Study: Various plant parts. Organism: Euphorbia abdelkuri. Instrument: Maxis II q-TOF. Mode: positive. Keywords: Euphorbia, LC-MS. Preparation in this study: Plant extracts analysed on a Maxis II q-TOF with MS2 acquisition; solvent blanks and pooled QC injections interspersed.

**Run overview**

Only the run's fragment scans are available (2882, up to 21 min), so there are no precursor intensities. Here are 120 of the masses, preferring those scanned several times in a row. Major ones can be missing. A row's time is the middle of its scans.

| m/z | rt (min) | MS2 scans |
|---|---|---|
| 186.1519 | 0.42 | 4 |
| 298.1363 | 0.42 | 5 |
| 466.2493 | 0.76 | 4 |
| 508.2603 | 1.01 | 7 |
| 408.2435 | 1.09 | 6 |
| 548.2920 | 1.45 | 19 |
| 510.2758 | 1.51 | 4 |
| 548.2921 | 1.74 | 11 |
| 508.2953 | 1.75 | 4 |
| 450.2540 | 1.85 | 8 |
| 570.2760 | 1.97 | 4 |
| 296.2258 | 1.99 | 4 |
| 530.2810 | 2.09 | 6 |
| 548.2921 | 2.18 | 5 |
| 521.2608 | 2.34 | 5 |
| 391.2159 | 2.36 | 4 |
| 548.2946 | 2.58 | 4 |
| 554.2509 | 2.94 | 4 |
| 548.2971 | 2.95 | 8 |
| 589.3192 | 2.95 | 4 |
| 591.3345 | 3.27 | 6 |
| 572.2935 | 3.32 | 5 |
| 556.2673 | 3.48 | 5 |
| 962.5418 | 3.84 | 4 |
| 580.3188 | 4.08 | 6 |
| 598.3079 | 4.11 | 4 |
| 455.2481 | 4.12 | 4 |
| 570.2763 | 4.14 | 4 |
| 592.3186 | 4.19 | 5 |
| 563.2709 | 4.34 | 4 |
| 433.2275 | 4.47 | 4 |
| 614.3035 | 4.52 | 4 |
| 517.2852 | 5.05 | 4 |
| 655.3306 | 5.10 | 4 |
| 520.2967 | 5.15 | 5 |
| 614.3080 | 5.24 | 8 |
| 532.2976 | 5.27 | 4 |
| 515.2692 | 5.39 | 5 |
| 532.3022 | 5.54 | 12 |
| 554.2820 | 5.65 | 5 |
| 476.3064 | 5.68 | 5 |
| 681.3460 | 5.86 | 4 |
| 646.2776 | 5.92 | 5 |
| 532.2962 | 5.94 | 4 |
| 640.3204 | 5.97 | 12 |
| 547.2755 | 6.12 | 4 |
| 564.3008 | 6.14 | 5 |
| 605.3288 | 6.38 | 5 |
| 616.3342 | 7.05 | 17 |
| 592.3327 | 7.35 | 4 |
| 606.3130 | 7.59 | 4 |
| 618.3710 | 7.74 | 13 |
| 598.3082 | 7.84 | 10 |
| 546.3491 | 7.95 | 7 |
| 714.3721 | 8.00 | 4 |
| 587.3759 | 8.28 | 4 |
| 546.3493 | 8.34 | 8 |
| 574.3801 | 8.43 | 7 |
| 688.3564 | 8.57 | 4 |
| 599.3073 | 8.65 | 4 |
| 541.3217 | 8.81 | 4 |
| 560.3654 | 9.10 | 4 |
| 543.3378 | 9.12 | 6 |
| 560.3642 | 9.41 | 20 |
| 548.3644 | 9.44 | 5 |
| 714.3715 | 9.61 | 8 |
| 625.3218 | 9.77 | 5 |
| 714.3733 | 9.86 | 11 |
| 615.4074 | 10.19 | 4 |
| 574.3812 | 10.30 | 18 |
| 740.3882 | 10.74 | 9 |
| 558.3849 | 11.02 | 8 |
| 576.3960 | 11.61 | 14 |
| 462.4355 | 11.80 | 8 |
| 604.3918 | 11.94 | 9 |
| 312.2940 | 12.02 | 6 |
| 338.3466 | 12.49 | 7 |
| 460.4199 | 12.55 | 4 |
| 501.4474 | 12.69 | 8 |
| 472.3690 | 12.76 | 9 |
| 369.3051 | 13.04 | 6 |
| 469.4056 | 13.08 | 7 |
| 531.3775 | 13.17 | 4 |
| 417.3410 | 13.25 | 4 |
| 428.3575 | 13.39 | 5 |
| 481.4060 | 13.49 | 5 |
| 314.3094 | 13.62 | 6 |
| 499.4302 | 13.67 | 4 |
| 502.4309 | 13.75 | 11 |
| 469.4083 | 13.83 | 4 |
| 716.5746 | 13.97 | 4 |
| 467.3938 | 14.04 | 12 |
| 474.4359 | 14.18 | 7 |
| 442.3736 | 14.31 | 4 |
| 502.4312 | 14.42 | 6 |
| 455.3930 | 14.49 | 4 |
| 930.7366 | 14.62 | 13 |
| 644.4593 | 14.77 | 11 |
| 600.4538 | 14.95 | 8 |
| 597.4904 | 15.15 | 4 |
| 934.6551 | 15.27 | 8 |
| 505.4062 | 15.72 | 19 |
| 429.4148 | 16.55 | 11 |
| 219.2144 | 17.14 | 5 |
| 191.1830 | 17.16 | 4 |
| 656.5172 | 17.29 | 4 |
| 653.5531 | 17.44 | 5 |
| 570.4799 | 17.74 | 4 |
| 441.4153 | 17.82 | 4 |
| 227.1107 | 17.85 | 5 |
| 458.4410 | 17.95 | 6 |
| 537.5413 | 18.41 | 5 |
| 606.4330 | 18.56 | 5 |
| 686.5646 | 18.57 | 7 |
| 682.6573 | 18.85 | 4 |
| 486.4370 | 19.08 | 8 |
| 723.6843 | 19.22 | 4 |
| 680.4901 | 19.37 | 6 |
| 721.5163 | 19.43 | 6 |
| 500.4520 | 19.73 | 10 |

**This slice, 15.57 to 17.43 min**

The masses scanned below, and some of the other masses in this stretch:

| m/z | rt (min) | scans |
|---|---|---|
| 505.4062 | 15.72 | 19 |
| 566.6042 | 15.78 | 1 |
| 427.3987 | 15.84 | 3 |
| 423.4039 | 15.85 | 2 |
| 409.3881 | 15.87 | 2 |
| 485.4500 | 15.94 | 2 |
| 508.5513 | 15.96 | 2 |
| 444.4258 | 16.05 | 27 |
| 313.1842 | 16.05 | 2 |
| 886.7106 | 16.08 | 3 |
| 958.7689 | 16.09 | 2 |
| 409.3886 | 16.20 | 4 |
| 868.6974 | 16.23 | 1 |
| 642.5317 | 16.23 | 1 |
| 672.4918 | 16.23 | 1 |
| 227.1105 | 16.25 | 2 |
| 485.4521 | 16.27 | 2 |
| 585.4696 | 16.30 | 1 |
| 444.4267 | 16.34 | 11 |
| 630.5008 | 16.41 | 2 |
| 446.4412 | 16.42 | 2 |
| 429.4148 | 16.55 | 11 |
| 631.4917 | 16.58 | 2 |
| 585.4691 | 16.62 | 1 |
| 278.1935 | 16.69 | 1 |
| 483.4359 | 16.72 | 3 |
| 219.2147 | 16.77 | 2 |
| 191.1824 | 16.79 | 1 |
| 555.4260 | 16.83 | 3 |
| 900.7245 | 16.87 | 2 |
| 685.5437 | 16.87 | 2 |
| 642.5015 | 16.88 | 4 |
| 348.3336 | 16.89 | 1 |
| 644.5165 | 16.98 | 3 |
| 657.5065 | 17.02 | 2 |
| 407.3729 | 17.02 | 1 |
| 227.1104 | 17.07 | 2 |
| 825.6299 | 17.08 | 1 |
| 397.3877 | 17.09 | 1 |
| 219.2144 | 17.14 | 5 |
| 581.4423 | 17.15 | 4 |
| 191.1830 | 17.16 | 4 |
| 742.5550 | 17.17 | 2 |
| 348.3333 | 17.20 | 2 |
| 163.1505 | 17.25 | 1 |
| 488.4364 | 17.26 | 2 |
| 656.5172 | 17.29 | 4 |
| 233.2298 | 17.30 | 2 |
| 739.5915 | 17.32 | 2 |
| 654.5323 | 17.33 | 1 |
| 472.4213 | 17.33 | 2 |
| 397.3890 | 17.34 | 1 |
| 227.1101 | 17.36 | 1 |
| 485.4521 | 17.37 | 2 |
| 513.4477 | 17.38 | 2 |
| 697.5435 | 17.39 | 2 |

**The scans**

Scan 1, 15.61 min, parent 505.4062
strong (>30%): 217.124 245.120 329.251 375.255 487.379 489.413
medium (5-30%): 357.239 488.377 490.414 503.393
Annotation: Tentative formulas, best first: C29H53N4O3+ 0.19. Precursor loses NH3 to 488.377.

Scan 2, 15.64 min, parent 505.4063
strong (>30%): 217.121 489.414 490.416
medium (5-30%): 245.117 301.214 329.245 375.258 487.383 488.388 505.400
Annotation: No confident match or formula.

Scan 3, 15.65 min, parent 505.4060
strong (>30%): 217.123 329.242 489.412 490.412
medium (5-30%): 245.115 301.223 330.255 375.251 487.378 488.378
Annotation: Precursor loses NH3 to 488.378.

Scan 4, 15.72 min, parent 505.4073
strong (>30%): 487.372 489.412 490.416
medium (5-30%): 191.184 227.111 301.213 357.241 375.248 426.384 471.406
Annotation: No annotation.

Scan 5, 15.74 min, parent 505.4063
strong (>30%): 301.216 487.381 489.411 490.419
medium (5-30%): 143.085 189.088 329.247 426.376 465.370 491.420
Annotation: Unassigned.

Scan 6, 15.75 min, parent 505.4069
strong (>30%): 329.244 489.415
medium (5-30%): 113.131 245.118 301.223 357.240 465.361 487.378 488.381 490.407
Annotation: Tentative formulas, best first: C29H53N4O3+ 0.20. Precursor loses NH3 to 488.381. Fragments with one fitting formula: 113.131 C8H17+.

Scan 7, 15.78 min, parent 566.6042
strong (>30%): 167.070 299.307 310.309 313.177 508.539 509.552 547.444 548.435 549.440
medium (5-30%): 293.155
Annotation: Unknown.

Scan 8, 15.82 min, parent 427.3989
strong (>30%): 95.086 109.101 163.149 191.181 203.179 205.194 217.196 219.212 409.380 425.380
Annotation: C30H51O+; most likely C30H50O as [M+H]+. No structure assigned. Estimated probability 0.86. Class: Prenol lipids.
Assigned peaks: 95.086 C7H11+; 109.101 C8H13+; 163.149 C12H19+; 191.181 C14H23+; 203.179 C15H23+; 205.194 C15H25+; 217.196 C16H25+; 219.212 C16H27+; 409.380 C30H49+

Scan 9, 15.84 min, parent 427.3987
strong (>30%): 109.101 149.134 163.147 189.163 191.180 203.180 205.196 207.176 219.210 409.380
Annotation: C30H51O+; most likely C30H50O as [M+H]+. No structure assigned. This scan alone may not settle the call. Estimated probability 0.86.
Assigned peaks: 109.101 C8H13+; 149.134 C11H17+; 163.147 C12H19+; 189.163 C14H21+; 191.180 C14H23+; 203.180 C15H23+; 205.196 C15H25+; 207.176 C14H23O+; 219.210 C16H27+; 409.380 C30H49+
Structure candidates for C30H50O [M+H]+, most likely first: 3-Epilupeol, C=C(C)C1CCC2(C)CCC3(C)C(CCC4C5(C)CCC(O)C(C)(C)C5CCC43C)C12 (14%); Simiarenol, CC(C)C1CCC2C1(C)CCC1(C)C3CC=C4C(CCC(O)C4(C)C)C3(C)CCC21C (7%); Isoarborinol, CC(C)C1CCC2C1(C)CCC1(C)C3CCC4C(C)(CCC(O)C4(C)C)C3=CCC21C (5%); Hancockinol, CC(C)C1CCC2(C)CCC3(C)C4CC=C5C(CCC(O)C5(C)C)C4(C)CCC3(C)C12 (4%); Germanicol, CC1(C)C=C2C3CCC4C5(C)CCC(O)C(C)(C)C5CCC4(C)C3(C)CCC2(C)CC1 (4%); not listed (66%)

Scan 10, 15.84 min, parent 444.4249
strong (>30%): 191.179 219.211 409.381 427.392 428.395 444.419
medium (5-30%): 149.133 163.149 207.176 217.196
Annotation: C30H54NO+; most likely C30H50O as [M+NH4]+. No structure assigned. This scan alone may not settle the call. Estimated probability 0.81.
Assigned peaks: 149.133 C11H17+; 163.149 C12H19+; 191.179 C14H23+; 207.176 C14H23O+; 217.196 C16H25+; 219.211 C16H27+; 409.381 C30H49+; 427.392 C30H51O+; 444.419 C30H54NO+ (precursor)

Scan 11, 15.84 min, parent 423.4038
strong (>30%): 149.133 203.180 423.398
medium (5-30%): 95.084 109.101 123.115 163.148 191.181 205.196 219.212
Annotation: Best ion formula, uncertain: C31H51+. Estimated probability 0.81.
Assigned peaks: 95.084 C7H11+; 109.101 C8H13+; 123.115 C9H15+; 149.133 C11H17+; 163.148 C12H19+; 191.181 C14H23+; 203.180 C15H23+; 205.196 C15H25+; 219.212 C16H27+; 423.398 C31H51+ (precursor)

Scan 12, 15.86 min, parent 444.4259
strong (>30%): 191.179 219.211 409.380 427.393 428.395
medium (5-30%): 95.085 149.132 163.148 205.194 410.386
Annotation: No confident match or formula.

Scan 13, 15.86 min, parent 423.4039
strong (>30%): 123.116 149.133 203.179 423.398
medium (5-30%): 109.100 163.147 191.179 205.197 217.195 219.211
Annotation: Best ion formula, uncertain: C31H51+. Estimated probability 0.81.
Assigned peaks: 109.100 C8H13+; 123.116 C9H15+; 149.133 C11H17+; 163.147 C12H19+; 191.179 C14H23+; 203.179 C15H23+; 205.197 C15H25+; 217.195 C16H25+; 219.211 C16H27+; 423.398 C31H51+ (precursor)

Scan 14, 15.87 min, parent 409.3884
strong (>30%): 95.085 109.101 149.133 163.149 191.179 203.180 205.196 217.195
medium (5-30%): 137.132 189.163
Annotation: The ion at 205.196 would be the monomer if this is a proton-bound dimer. Fragments with one fitting formula: 163.149 C12H19+, 149.133 C11H17+.

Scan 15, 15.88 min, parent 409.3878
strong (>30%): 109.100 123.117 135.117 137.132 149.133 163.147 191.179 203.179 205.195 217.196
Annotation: Best ion formula, uncertain: C30H49+. This scan alone may not settle the call. Estimated probability 0.61.
Assigned peaks: 109.100 C8H13+; 123.117 C9H15+; 135.117 C10H15+; 137.132 C10H17+; 149.133 C11H17+; 163.147 C12H19+; 191.179 C14H23+; 203.179 C15H23+; 205.195 C15H25+; 217.196 C16H25+

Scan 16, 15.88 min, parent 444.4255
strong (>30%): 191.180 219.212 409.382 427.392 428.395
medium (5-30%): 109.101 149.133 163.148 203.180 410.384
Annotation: Fragments with one fitting formula: 149.133 C11H17+.

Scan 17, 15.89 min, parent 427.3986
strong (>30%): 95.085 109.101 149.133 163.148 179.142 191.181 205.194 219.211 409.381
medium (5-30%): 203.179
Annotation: Best ion formula, uncertain: C30H51O+. This scan alone may not settle the call. Estimated probability 0.77.
Assigned peaks: 95.085 C7H11+; 109.101 C8H13+; 149.133 C11H17+; 163.148 C12H19+; 179.142 C12H19O+; 191.181 C14H23+; 203.179 C15H23+; 205.194 C15H25+; 219.211 C16H27+; 409.381 C30H49+
Structure candidates for C30H50O [M+H]+, most likely first: Shionone, CC(C)=CCCC1(C)CCC2(C)C3CCC4(C)C(C)C(=O)CCC4C3(C)CCC2(C)C1 (11%); Friedelin, CC1C(=O)CCC2C1(C)CCC1C2(C)CCC2(C)C3CC(C)(C)CCC3(C)CCC12C (8%); CC1CC2C(C)(CCC3(C)C4CC(C)(C)CCC4(C)CCC23C)C2CCC(=O)C(C)C12 (3%); lanosterol, CC(C)=CCCC(C)C1CCC2(C)C3=C(CCC12C)C1(C)CCC(O)C(C)(C)C1CC3 (3%); not listed (75%)

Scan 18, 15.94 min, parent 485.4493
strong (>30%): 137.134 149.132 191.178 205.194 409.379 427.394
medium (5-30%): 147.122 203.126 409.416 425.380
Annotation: Best ion formula, uncertain: C32H57N2O+. Another ion of the same compound would help confirm this. Estimated probability 0.74.
Assigned peaks: 137.134 C10H17+; 149.132 C11H17+; 191.178 C14H23+; 205.194 C15H25+; 409.379 C30H49+; 409.416 C26H53N2O+; 425.380 C30H49O+; 427.394 C30H51O+

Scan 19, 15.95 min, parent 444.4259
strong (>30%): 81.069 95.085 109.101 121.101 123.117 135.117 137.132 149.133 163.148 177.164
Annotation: The ion is C30H54NO+. Estimated probability 1.00. Class: Prenol lipids.
Assigned peaks: 81.069 C6H9+; 95.085 C7H11+; 109.101 C8H13+; 121.101 C9H13+; 123.117 C9H15+; 135.117 C10H15+; 137.132 C10H17+; 149.133 C11H17+; 163.148 C12H19+; 177.164 C13H21+
Structure candidates, most likely first: 2,3-Oxidosqualene, CC(C)=CCCC(C)=CCCC(C)=CCCC=C(C)CCC=C(C)CCC1OC1(C)C as [M+NH4]+ (26%); CC(C)=CCCC(C)(O)C1CCC2(C)C1CCC1C3(C)CCC(N)C(C)(C)C3CCC12C as [M+H]+ (4%); not listed (70%)

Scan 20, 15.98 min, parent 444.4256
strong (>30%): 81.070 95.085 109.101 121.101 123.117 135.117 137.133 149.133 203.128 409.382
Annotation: The ion is C30H54NO+. Estimated probability 1.00. Class: Prenol lipids.
Assigned peaks: 81.070 C6H9+; 95.085 C7H11+; 109.101 C8H13+; 121.101 C9H13+; 123.117 C9H15+; 135.117 C10H15+; 137.133 C10H17+; 149.133 C11H17+; 409.382 C30H49+
Structure candidates, most likely first: 2,3-Oxidosqualene, CC(C)=CCCC(C)=CCCC(C)=CCCC=C(C)CCC=C(C)CCC1OC1(C)C as [M+NH4]+ (26%); CC(C)=CCCC(C)(O)C1CCC2(C)C1CCC1C3(C)CCC(N)C(C)(C)C3CCC12C as [M+H]+ (4%); not listed (70%)

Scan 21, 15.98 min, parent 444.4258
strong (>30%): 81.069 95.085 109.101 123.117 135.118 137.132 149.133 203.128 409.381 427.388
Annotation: The ion is C30H54NO+. Estimated probability 1.00. Class: Prenol lipids.
Assigned peaks: 81.069 C6H9+; 95.085 C7H11+; 109.101 C8H13+; 123.117 C9H15+; 135.118 C10H15+; 137.132 C10H17+; 149.133 C11H17+; 409.381 C30H49+; 427.388 C30H51O+
Structure candidates, most likely first: 2,3-Oxidosqualene, CC(C)=CCCC(C)=CCCC(C)=CCCC=C(C)CCC=C(C)CCC1OC1(C)C as [M+NH4]+ (26%); CC(C)=CCCC(C)(O)C1CCC2(C)C1CCC1C3(C)CCC(N)C(C)(C)C3CCC12C as [M+H]+ (4%); not listed (70%)

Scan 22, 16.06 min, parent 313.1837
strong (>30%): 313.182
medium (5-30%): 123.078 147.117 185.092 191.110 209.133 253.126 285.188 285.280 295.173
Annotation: Best ion formula, uncertain: C20H25O3+. This scan alone may not settle the call.

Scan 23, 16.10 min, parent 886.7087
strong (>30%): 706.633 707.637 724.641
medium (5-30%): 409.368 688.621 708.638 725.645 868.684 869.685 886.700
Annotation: A weak lead: HexCer 44:2;O5, C50H95NO11, [M+H]+. This scan alone may not settle the call. Estimated probability 0.59.
Assigned peaks: 409.368 C26H49O3+; 688.621 C44H82NO4+; 706.633 C44H84NO5+; 724.641 C44H86NO6+; 868.684 C50H94NO10+; 886.700 C50H96NO11+ (precursor)

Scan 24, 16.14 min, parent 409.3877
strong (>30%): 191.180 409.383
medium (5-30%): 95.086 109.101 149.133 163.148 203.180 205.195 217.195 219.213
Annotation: The ion at 205.195 would be the monomer if this is a proton-bound dimer. Fragments with one fitting formula: 163.148 C12H19+, 149.133 C11H17+.

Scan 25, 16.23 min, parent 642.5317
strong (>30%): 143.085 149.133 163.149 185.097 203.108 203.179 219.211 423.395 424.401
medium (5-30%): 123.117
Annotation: Best ion formula, uncertain: C37H72NO7+. This scan alone may not settle the call. Estimated probability 0.73.
Assigned peaks: 123.117 C9H15+; 143.085 C11H11+; 149.133 C11H17+; 163.149 C12H19+; 185.097 C13H13O+; 203.108 C13H15O2+; 203.179 C15H23+; 219.211 C16H27+

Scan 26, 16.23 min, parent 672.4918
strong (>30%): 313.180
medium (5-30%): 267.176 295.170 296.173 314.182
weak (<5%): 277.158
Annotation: Tentative formulas, best first: C37H71NO7P+ 0.17.

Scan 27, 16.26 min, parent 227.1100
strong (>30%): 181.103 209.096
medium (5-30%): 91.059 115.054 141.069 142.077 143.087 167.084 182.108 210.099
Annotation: Reads as calcium adduct ion (CaC14H19+). Estimated probability 0.55.

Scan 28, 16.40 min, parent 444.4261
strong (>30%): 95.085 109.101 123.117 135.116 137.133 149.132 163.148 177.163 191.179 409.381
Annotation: The ion is C30H54NO+. Estimated probability 0.99. Class: Prenol lipids.
Assigned peaks: 95.085 C7H11+; 109.101 C8H13+; 123.117 C9H15+; 135.116 C10H15+; 137.133 C10H17+; 149.132 C11H17+; 163.148 C12H19+; 177.163 C13H21+; 191.179 C14H23+; 409.381 C30H49+

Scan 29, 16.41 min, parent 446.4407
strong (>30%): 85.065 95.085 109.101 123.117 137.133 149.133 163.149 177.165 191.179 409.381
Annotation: Best ion formula, uncertain: C30H56NO+. This scan alone may not settle the call. Estimated probability 0.77.
Assigned peaks: 85.065 C5H9O+; 95.085 C7H11+; 109.101 C8H13+; 123.117 C9H15+; 137.133 C10H17+; 149.133 C11H17+; 163.149 C12H19+; 177.165 C13H21+; 191.179 C14H23+

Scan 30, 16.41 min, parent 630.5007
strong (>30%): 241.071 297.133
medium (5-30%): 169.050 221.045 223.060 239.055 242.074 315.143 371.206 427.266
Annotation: Best ion formula, uncertain: C35H68NO8+. This scan alone may not settle the call. Estimated probability 0.67.
Assigned peaks: 169.050 C8H9O4+; 221.045 C11H9O5+; 223.060 C11H11O5+; 239.055 C11H11O6+; 241.071 C11H13O6+; 297.133 C15H21O6+; 315.143 C15H23O7+

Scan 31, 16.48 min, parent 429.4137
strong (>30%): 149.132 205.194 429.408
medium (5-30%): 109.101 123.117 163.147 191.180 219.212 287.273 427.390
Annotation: C30H53O+; most likely C30H52O as [M+H]+. No structure assigned. Estimated probability 0.96.
Assigned peaks: 109.101 C8H13+; 123.117 C9H15+; 149.132 C11H17+; 163.147 C12H19+; 191.180 C14H23+; 205.194 C15H25+; 219.212 C16H27+; 287.273 C21H35+; 429.408 C30H53O+ (precursor)
Structure candidates for C30H52O [M+H]+, most likely first: Diplopterol, CC(C)(O)C1CCC2(C)C1CCC1(C)C2CCC2C3(C)CCCC(C)(C)C3CCC21C (5%); Epifriedelanol, CC1C(O)CCC2C1(C)CCC1C2(C)CCC2(C)C3CC(C)(C)CCC3(C)CCC12C (5%); CC1CCC2(C)CCC3(C)C(CCC4C5(C)C(O)CCC(C)(C)C5CCC43C)C2C1C (4%); moretan-29-ol, CC(CO)C1CCC2(C)C1CCC1(C)C2CCC2C3(C)CCCC(C)(C)C3CCC21C (4%); Tetrahymanol, CC1(C)CCCC2(C)C1CCC1(C)C2CCC2C3(C)CCC(O)C(C)(C)C3CCC21C (3%); not listed (79%)

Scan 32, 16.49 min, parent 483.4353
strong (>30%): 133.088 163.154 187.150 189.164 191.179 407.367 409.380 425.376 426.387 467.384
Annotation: Fragments with one fitting formula: 163.154 C6H19N4O+.

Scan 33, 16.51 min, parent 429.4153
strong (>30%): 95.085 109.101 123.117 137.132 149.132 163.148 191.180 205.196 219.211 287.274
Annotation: C30H53O+; most likely C30H52O as [M+H]+. No structure assigned. Estimated probability 0.96.
Assigned peaks: 95.085 C7H11+; 109.101 C8H13+; 123.117 C9H15+; 137.132 C10H17+; 149.132 C11H17+; 163.148 C12H19+; 191.180 C14H23+; 205.196 C15H25+; 219.211 C16H27+; 287.274 C21H35+
Structure candidates for C30H52O [M+H]+, most likely first: Diplopterol, CC(C)(O)C1CCC2(C)C1CCC1(C)C2CCC2C3(C)CCCC(C)(C)C3CCC21C (5%); Epifriedelanol, CC1C(O)CCC2C1(C)CCC1C2(C)CCC2(C)C3CC(C)(C)CCC3(C)CCC12C (5%); CC1CCC2(C)CCC3(C)C(CCC4C5(C)C(O)CCC(C)(C)C5CCC43C)C2C1C (4%); moretan-29-ol, CC(CO)C1CCC2(C)C1CCC1(C)C2CCC2C3(C)CCCC(C)(C)C3CCC21C (4%); Tetrahymanol, CC1(C)CCCC2(C)C1CCC1(C)C2CCC2C3(C)CCC(O)C(C)(C)C3CCC21C (3%); not listed (79%)

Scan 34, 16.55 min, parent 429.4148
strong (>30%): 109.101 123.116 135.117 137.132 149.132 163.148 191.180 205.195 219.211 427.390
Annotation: C30H53O+; most likely C30H52O as [M+H]+. No structure assigned. Estimated probability 0.96.
Assigned peaks: 109.101 C8H13+; 123.116 C9H15+; 135.117 C10H15+; 137.132 C10H17+; 149.132 C11H17+; 163.148 C12H19+; 191.180 C14H23+; 205.195 C15H25+; 219.211 C16H27+
Structure candidates for C30H52O [M+H]+, most likely first: Diplopterol, CC(C)(O)C1CCC2(C)C1CCC1(C)C2CCC2C3(C)CCCC(C)(C)C3CCC21C (5%); Epifriedelanol, CC1C(O)CCC2C1(C)CCC1C2(C)CCC2(C)C3CC(C)(C)CCC3(C)CCC12C (5%); CC1CCC2(C)CCC3(C)C(CCC4C5(C)C(O)CCC(C)(C)C5CCC43C)C2C1C (4%); moretan-29-ol, CC(CO)C1CCC2(C)C1CCC1(C)C2CCC2C3(C)CCCC(C)(C)C3CCC21C (4%); Tetrahymanol, CC1(C)CCCC2(C)C1CCC1(C)C2CCC2C3(C)CCC(O)C(C)(C)C3CCC21C (3%); not listed (79%)

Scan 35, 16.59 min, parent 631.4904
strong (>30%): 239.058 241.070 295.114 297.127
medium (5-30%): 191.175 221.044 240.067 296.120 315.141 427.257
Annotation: Best ion formula, uncertain: C35H68NO8+. The selected precursor is its M+1 isotope peak.

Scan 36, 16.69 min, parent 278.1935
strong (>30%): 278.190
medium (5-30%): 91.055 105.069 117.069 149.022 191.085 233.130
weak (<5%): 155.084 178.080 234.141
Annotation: The ion is C20H24N+. Estimated probability 1.00. Class: Dibenzocycloheptenes.
Assigned peaks: 91.055 C7H7+; 105.069 C8H9+; 117.069 C9H9+; 155.084 C12H11+; 191.085 C15H11+; 233.130 C18H17+; 278.190 C20H24N+ (precursor)

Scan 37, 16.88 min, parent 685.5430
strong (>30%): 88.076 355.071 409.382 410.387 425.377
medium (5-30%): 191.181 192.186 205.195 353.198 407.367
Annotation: Fragments with one fitting formula: 88.076 C4H10NO+.

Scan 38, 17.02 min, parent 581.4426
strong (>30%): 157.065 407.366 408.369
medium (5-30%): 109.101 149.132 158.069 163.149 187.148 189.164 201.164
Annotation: The ion is C41H57O2+. Estimated probability 0.94.
Assigned peaks: 109.101 C8H13+; 149.132 C11H17+; 157.065 C11H9O+; 163.149 C12H19+; 187.148 C14H19+; 189.164 C14H21+; 201.164 C15H21+; 407.366 C30H47+

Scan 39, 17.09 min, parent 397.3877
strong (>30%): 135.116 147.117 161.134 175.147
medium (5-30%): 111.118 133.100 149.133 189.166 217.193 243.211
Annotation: The ion is C29H49+. Estimated probability 0.91. Class: Steroids and steroid derivatives. This scan alone may not settle the call.
Assigned peaks: 111.118 C8H15+; 133.100 C10H13+; 135.116 C10H15+; 147.117 C11H15+; 149.133 C11H17+; 175.147 C13H19+; 217.193 C16H25+; 243.211 C18H27+

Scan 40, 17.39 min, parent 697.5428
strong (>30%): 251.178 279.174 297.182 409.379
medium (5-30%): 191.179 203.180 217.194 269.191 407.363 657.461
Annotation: Best ion formula, uncertain: C39H73N2O8+. Another ion of the same compound would help confirm this. Estimated probability 0.59.
Assigned peaks: 191.179 C14H23+; 203.180 C15H23+; 217.194 C16H25+; 251.178 C19H23+; 269.191 C19H25O+; 279.174 C20H23O+; 407.363 C25H47N2O2+; 409.379 C25H49N2O2+

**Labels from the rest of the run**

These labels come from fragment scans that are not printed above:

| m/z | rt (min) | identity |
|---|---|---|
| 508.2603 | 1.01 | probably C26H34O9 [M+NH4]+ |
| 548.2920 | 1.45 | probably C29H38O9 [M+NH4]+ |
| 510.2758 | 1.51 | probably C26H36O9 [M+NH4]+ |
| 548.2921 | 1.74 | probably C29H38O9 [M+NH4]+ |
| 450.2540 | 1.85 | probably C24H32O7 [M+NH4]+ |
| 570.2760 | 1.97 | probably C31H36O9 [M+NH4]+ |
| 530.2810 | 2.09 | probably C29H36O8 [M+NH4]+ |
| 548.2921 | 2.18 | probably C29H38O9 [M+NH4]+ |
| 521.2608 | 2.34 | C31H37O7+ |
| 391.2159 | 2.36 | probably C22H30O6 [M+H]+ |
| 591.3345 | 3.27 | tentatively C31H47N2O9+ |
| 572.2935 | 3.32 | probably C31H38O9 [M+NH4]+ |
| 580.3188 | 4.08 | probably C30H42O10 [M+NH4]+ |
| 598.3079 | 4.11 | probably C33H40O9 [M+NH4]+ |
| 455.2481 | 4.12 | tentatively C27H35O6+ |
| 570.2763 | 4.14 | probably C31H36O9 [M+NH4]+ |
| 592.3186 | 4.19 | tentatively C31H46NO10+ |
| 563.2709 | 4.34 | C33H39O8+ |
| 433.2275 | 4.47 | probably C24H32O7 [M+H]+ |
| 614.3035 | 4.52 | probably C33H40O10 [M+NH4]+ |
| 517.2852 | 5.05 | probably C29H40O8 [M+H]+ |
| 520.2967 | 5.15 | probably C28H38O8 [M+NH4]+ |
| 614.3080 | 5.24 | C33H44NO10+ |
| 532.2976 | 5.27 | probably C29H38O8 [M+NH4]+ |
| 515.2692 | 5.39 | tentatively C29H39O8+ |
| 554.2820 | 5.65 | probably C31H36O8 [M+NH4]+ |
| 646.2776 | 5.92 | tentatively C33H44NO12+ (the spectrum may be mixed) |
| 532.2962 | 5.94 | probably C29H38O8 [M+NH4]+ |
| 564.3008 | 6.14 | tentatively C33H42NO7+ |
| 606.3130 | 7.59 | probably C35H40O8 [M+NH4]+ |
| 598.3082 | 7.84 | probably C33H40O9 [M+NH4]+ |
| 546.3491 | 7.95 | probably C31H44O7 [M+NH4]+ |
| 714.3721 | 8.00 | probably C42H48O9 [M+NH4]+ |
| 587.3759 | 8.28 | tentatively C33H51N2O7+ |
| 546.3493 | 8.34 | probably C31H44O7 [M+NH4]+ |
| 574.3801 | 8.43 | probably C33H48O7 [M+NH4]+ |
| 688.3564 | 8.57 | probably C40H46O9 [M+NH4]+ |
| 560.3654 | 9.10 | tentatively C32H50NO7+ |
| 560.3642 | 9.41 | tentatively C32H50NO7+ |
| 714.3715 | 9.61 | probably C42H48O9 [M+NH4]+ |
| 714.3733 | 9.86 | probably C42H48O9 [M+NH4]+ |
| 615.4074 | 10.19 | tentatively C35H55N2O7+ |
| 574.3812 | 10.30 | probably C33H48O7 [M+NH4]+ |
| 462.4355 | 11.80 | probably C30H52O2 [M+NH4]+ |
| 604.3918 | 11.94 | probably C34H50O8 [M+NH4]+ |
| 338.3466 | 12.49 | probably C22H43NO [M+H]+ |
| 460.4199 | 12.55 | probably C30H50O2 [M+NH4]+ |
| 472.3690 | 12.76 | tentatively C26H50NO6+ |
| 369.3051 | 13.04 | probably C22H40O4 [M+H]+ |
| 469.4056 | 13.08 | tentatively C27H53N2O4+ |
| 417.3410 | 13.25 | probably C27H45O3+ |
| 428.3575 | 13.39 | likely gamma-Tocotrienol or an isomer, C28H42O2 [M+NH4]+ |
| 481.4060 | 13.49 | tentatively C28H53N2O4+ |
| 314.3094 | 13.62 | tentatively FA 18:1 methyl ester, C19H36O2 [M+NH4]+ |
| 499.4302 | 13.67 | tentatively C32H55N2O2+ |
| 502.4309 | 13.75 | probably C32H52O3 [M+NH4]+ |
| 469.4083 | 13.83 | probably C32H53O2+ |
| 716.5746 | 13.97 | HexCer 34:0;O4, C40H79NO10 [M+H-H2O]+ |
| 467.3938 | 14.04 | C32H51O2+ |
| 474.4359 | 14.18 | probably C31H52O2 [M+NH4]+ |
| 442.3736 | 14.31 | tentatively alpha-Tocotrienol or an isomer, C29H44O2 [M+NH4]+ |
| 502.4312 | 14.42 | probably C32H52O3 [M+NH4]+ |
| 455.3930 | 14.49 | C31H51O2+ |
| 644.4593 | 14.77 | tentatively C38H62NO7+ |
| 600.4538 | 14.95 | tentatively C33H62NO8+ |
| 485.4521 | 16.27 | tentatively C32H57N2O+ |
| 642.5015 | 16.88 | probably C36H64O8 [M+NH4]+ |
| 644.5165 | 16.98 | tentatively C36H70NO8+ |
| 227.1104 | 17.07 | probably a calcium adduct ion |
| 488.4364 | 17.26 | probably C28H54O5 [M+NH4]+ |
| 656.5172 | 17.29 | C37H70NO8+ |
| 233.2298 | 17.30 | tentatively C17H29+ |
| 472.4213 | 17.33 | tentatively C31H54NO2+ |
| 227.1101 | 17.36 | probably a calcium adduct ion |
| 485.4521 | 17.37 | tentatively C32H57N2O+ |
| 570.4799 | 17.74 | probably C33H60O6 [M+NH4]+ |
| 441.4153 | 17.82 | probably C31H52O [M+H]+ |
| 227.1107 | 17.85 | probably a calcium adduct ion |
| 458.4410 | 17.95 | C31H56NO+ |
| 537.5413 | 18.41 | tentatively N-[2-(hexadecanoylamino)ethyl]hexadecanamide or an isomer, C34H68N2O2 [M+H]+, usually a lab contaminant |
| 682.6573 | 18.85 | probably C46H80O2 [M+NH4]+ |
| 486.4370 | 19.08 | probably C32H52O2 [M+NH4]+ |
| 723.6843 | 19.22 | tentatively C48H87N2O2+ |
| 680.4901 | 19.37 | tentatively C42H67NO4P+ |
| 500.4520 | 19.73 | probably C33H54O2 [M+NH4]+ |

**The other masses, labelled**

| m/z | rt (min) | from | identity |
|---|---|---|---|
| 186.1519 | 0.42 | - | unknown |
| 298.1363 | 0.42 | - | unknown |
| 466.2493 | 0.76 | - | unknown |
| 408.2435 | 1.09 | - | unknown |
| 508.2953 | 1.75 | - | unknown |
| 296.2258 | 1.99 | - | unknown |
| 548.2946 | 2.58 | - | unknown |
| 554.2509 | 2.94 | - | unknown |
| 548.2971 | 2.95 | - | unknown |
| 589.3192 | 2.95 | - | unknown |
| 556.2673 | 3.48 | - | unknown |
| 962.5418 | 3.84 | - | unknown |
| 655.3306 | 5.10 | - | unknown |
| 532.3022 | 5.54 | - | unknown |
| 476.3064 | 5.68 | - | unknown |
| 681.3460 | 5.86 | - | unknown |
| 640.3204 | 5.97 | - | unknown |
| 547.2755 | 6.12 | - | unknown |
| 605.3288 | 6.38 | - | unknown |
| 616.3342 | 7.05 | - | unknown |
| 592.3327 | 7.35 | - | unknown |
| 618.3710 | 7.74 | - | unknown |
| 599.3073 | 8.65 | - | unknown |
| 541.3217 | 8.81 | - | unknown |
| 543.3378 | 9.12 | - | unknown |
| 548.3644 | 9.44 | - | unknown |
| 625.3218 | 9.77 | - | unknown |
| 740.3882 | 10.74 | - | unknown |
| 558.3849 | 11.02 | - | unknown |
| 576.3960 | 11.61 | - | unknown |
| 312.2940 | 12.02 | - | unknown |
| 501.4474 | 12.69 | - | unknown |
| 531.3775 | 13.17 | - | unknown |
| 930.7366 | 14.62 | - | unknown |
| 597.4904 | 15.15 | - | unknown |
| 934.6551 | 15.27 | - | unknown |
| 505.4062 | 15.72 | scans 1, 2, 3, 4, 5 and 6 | unknown |
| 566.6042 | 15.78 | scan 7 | unknown |
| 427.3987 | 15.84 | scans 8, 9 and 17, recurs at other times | probably C30H50O [M+H]+ (perhaps background, or a peak's tail) |
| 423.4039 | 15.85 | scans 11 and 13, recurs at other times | tentatively C31H51+ (perhaps background, or a peak's tail) |
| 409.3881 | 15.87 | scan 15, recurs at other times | tentatively C30H49+ (perhaps background, or a peak's tail) |
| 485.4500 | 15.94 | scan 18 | tentatively C32H57N2O+ |
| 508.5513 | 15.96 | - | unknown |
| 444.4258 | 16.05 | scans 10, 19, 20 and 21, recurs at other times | probably C30H50O [M+NH4]+ (perhaps background, or a peak's tail) |
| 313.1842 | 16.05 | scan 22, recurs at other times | tentatively C20H25O3+ (perhaps background, or a peak's tail) |
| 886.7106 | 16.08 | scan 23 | tentatively HexCer 44:2;O5, C50H95NO11 [M+H]+ |
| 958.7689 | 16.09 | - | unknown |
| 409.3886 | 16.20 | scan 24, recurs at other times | unknown (perhaps background, or a peak's tail) |
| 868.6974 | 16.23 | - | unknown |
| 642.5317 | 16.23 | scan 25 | tentatively C37H72NO7+ |
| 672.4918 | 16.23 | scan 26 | unknown |
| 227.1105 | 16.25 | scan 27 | probably a calcium adduct ion |
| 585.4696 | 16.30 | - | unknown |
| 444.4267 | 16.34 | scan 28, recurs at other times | C30H54NO+ (perhaps background, or a peak's tail) |
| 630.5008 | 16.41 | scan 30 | tentatively C35H68NO8+ |
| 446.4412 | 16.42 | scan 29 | tentatively C30H56NO+ |
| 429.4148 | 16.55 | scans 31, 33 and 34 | probably C30H52O [M+H]+ |
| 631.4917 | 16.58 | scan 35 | perhaps an isotope peak of C35H68NO8+ |
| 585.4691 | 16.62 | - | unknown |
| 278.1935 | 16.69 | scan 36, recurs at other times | C20H24N+ (perhaps background, or a peak's tail) |
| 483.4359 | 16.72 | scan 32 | unknown |
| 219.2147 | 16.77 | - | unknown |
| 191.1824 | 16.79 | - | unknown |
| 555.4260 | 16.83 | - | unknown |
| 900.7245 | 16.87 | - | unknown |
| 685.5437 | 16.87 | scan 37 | unknown |
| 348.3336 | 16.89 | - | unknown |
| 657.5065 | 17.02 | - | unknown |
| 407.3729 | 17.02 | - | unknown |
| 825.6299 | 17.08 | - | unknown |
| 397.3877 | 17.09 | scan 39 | probably C29H49+ |
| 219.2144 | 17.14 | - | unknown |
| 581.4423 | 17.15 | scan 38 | C41H57O2+ |
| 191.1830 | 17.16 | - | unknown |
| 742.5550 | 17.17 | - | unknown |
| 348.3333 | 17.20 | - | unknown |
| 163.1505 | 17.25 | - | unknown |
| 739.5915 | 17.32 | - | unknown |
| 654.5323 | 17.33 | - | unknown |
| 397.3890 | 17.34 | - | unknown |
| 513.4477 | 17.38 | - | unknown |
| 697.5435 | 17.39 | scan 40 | tentatively C39H73N2O8+ |
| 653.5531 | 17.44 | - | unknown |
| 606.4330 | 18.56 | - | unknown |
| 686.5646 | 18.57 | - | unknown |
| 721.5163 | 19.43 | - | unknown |